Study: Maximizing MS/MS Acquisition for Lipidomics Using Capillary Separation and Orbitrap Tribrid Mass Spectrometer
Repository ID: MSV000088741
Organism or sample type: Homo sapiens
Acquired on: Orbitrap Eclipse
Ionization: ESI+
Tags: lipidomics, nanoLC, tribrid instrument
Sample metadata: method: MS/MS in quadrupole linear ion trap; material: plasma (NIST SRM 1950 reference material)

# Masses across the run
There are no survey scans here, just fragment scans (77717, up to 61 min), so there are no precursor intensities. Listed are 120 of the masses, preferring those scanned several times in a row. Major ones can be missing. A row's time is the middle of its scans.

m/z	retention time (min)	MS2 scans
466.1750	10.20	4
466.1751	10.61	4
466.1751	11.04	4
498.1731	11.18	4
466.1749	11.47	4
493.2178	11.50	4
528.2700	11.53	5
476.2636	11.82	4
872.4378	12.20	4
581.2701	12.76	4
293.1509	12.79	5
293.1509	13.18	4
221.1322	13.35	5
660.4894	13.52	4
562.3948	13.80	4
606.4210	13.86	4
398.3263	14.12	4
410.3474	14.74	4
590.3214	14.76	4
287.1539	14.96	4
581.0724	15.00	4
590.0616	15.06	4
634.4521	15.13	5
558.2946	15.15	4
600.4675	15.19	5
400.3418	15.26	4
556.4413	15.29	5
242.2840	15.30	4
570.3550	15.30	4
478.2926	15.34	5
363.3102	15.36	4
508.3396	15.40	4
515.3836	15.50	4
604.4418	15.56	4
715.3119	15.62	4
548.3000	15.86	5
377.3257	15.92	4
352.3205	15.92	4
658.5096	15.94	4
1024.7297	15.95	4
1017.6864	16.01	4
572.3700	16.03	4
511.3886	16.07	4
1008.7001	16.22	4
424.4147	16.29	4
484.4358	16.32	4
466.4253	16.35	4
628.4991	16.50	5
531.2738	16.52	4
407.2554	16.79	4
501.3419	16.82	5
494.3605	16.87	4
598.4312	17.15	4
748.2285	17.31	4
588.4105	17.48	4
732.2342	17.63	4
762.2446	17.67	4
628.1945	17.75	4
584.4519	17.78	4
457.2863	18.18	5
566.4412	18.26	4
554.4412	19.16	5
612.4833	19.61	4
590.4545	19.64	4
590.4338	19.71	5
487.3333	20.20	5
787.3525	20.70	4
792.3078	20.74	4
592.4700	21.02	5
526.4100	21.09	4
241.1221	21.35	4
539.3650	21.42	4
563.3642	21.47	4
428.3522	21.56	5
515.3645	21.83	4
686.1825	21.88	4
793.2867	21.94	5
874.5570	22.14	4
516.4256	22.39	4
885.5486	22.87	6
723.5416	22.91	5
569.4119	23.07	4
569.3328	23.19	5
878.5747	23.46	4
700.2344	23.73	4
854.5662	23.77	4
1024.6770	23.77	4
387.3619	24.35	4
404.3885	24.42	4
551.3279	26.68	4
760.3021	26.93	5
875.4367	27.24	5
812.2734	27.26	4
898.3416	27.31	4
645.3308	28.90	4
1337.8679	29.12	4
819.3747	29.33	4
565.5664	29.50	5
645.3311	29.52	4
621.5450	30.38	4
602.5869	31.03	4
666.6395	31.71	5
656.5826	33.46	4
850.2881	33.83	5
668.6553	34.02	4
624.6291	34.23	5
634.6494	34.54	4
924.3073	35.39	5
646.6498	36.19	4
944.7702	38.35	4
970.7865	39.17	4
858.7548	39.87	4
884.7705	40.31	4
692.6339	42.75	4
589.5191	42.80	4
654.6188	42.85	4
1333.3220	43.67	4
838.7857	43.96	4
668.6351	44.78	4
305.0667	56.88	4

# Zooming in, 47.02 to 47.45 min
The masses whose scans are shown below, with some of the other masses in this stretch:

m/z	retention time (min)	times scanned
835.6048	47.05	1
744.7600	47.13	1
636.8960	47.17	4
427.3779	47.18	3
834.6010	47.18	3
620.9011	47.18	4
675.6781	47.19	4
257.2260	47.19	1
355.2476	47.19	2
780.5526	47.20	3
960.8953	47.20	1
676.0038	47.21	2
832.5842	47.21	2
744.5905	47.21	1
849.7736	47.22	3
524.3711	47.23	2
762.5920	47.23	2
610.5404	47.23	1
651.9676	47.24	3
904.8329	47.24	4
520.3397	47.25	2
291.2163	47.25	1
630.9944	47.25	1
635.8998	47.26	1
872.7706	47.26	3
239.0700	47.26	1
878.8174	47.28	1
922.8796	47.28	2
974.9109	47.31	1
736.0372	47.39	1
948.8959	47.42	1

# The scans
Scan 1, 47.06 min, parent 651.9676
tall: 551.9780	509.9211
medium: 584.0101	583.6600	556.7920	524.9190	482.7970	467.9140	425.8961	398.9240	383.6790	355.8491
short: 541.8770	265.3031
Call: Likely inorganic or metal-containing ion. Confidence 0.65.

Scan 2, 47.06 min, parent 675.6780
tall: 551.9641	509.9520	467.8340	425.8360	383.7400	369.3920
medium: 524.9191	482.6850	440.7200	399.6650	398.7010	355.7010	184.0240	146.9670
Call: Likely inorganic or metal-containing ion. Confidence 0.65.

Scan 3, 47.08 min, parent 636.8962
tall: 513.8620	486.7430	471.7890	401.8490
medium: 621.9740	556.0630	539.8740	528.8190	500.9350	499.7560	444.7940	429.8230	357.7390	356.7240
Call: Likely inorganic or metal-containing ion. Confidence 0.65.

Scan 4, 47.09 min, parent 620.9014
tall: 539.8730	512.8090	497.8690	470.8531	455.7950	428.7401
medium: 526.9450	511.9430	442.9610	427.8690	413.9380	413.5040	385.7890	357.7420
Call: Likely inorganic or metal-containing ion. Confidence 0.65.

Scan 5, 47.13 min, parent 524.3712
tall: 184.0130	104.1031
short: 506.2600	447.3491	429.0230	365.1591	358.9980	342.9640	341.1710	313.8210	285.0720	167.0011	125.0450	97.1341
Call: Composition C26H55NO7P+; not identified further. Confidence 0.97. Class: Glycerophospholipids.
Assigned peaks: 341.1710: C14H30O7P+

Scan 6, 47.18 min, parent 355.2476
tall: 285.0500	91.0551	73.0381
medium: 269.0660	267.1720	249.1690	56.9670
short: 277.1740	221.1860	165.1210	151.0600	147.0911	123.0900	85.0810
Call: Likely siloxane background ion. This scan alone may not settle the call. Confidence 0.93.

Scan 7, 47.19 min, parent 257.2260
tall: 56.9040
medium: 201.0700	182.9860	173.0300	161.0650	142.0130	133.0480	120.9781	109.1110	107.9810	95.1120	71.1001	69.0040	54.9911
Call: No confident match or formula.

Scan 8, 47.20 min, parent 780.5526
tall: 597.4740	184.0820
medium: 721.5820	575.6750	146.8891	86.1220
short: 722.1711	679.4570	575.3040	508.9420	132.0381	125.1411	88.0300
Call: Ion formula probably C44H79NO8P+. This scan alone may not settle the call.

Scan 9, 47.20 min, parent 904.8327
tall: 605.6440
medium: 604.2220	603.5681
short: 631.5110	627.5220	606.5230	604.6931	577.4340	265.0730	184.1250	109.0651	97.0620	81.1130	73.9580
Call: Composition C57H110NO6+; not identified further. Confidence 0.91.
Assigned peaks: 603.5681: C40H75O3+

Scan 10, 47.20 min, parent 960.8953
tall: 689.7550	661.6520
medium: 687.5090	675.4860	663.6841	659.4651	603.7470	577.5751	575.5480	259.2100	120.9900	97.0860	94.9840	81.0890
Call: Ion formula probably C61H118NO6+.

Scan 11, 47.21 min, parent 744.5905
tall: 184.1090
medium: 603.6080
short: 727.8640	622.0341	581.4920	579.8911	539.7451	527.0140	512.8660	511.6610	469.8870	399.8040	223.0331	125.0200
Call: Probably PE 37:0, C42H84NO8P, as [M+H-H2O]+. Confidence 0.74.
Assigned peaks: 603.6080: C41H79O2+ | 184.1090: C6H19NO3P+

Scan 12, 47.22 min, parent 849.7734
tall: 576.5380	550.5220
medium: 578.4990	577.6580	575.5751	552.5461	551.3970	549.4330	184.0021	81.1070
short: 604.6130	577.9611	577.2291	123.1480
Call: Ion formula probably C53H102NO6+. What was isolated is the M+1 isotope of that ion.

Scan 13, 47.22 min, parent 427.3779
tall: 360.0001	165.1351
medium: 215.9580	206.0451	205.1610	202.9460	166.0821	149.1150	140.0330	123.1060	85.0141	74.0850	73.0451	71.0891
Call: Ion formula probably C26H51O4+. This scan alone may not settle the call. Much of the strong signal is not assigned to this ion.

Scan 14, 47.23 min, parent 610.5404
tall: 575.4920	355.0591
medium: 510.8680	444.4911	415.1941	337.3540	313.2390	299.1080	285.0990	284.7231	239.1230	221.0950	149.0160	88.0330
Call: Ion formula probably C37H72NO5+.

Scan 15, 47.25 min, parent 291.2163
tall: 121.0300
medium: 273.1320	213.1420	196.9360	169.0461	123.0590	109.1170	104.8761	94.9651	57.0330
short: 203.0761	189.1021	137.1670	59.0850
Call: Not annotated.

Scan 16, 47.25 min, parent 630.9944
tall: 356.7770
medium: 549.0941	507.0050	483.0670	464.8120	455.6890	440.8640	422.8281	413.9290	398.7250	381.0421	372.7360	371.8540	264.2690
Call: Likely inorganic or metal-containing ion. Confidence 0.65.

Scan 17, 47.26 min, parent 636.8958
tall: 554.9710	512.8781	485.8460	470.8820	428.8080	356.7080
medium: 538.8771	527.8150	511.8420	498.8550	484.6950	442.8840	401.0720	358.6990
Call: Likely inorganic or metal-containing ion. Confidence 0.65.

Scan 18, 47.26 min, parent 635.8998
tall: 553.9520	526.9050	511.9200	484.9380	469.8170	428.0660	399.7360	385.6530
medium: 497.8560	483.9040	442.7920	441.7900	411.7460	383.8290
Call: Likely inorganic or metal-containing ion. Confidence 0.65.

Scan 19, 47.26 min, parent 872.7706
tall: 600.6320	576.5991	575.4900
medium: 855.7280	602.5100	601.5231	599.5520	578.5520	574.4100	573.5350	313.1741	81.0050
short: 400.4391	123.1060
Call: Ion formula probably C55H102NO6+.

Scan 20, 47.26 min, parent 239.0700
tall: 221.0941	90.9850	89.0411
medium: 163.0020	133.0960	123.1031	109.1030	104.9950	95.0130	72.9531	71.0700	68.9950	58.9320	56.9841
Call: Not annotated.

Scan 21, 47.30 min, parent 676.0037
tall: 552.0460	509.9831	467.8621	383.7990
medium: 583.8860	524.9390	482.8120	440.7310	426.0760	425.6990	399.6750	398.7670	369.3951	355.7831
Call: Likely inorganic or metal-containing ion. Confidence 0.65.

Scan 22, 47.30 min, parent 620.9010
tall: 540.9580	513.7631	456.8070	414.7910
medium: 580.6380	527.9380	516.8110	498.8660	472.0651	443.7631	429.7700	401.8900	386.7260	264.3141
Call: Likely inorganic or metal-containing ion. Confidence 0.65.

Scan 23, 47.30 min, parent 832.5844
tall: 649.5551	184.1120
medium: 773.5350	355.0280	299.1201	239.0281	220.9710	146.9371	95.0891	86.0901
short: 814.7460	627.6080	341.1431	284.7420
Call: Probably PC 40:7, C48H82NO8P, as [M+H]+. This scan alone may not settle the call. Confidence 0.71.
Assigned peaks: 773.5350: C45H76NO7P+• | 649.5551: C44H73O3+ | 627.6080: C43H79O2+ | 220.9710: C5H4NO7P+• | 184.1120: C13H14N+

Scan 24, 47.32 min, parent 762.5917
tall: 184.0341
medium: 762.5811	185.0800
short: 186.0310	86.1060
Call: Ion formula probably C42H83NO8P+. What was isolated is the M+2 isotope of that ion.

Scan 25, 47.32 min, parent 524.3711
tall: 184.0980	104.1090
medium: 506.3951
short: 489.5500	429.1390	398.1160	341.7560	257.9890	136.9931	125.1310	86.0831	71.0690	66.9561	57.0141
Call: Ion formula probably C26H55NO7P+.

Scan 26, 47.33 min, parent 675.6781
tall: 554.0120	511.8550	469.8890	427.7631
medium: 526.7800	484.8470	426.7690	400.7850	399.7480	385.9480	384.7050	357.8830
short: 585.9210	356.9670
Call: Likely inorganic or metal-containing ion. Confidence 0.65.

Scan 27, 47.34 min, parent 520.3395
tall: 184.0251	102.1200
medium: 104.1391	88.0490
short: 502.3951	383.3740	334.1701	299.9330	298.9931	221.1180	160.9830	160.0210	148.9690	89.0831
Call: Ion formula probably C26H51NO7P+. This scan alone may not settle the call. Much of the strong signal is not assigned to this ion.

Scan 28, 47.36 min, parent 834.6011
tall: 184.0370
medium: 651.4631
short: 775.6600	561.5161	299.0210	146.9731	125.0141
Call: Ion formula probably C48H85NO8P+. Confidence 0.53.
Assigned peaks: 184.0370: C4H11NO5P+

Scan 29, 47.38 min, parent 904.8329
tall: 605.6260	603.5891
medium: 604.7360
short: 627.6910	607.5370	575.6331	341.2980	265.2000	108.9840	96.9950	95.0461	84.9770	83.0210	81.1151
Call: Ion formula probably C57H110NO6+.

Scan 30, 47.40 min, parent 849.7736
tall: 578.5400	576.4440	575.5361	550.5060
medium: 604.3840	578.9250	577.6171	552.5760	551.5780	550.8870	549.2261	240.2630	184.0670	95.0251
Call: Ion formula probably C53H102NO6+. What was isolated is the M+1 isotope of that ion.

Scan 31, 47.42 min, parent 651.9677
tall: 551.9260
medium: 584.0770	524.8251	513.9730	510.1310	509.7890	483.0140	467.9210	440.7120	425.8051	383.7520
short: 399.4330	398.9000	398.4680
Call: Likely inorganic or metal-containing ion. Confidence 0.65.

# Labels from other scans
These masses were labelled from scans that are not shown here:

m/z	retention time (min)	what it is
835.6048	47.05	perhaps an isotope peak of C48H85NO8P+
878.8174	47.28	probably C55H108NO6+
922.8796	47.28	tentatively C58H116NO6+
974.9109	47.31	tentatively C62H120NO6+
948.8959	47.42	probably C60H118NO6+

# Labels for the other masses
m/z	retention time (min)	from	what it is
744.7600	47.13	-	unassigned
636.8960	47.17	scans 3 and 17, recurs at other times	probably an inorganic or metal-containing ion (perhaps background, or a peak's tail)
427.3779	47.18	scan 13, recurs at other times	tentatively C26H51O4+ (the spectrum may be mixed) (perhaps background, or a peak's tail)
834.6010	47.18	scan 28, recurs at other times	tentatively C48H85NO8P+ (perhaps background, or a peak's tail)
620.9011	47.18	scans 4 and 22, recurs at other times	probably an inorganic or metal-containing ion (perhaps background, or a peak's tail)
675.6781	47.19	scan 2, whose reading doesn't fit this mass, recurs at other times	unassigned (perhaps background, or a peak's tail)
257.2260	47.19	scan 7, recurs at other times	unassigned (perhaps background, or a peak's tail)
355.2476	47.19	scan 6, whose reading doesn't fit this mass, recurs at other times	unassigned (perhaps background, or a peak's tail)
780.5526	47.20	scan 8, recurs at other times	tentatively C44H79NO8P+ (perhaps background, or a peak's tail)
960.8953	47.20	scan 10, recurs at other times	tentatively C61H118NO6+ (perhaps background, or a peak's tail)
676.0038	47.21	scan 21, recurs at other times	probably an inorganic or metal-containing ion (perhaps background, or a peak's tail)
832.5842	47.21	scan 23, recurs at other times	likely PC 40:7, C48H82NO8P [M+H]+ (perhaps background, or a peak's tail)
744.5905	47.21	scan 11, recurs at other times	likely PE 37:0, C42H84NO8P [M+H-H2O]+ (perhaps background, or a peak's tail)
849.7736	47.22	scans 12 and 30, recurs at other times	perhaps an isotope peak of C53H102NO6+ (perhaps background, or a peak's tail)
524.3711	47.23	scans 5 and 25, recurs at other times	C26H55NO7P+ (perhaps background, or a peak's tail)
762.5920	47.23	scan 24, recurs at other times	perhaps an isotope peak of C42H83NO8P+ (perhaps background, or a peak's tail)
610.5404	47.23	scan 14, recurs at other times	tentatively C37H72NO5+ (perhaps background, or a peak's tail)
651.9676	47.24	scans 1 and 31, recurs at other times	probably an inorganic or metal-containing ion (perhaps background, or a peak's tail)
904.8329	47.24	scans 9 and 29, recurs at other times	C57H110NO6+ (perhaps background, or a peak's tail)
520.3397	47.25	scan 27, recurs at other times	tentatively C26H51NO7P+ (the spectrum may be mixed) (perhaps background, or a peak's tail)
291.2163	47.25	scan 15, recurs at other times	unassigned (perhaps background, or a peak's tail)
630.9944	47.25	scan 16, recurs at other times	probably an inorganic or metal-containing ion (perhaps background, or a peak's tail)
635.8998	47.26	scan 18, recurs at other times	probably an inorganic or metal-containing ion (perhaps background, or a peak's tail)
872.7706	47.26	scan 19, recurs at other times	tentatively C55H102NO6+ (perhaps background, or a peak's tail)
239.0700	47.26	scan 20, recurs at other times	unassigned (perhaps background, or a peak's tail)
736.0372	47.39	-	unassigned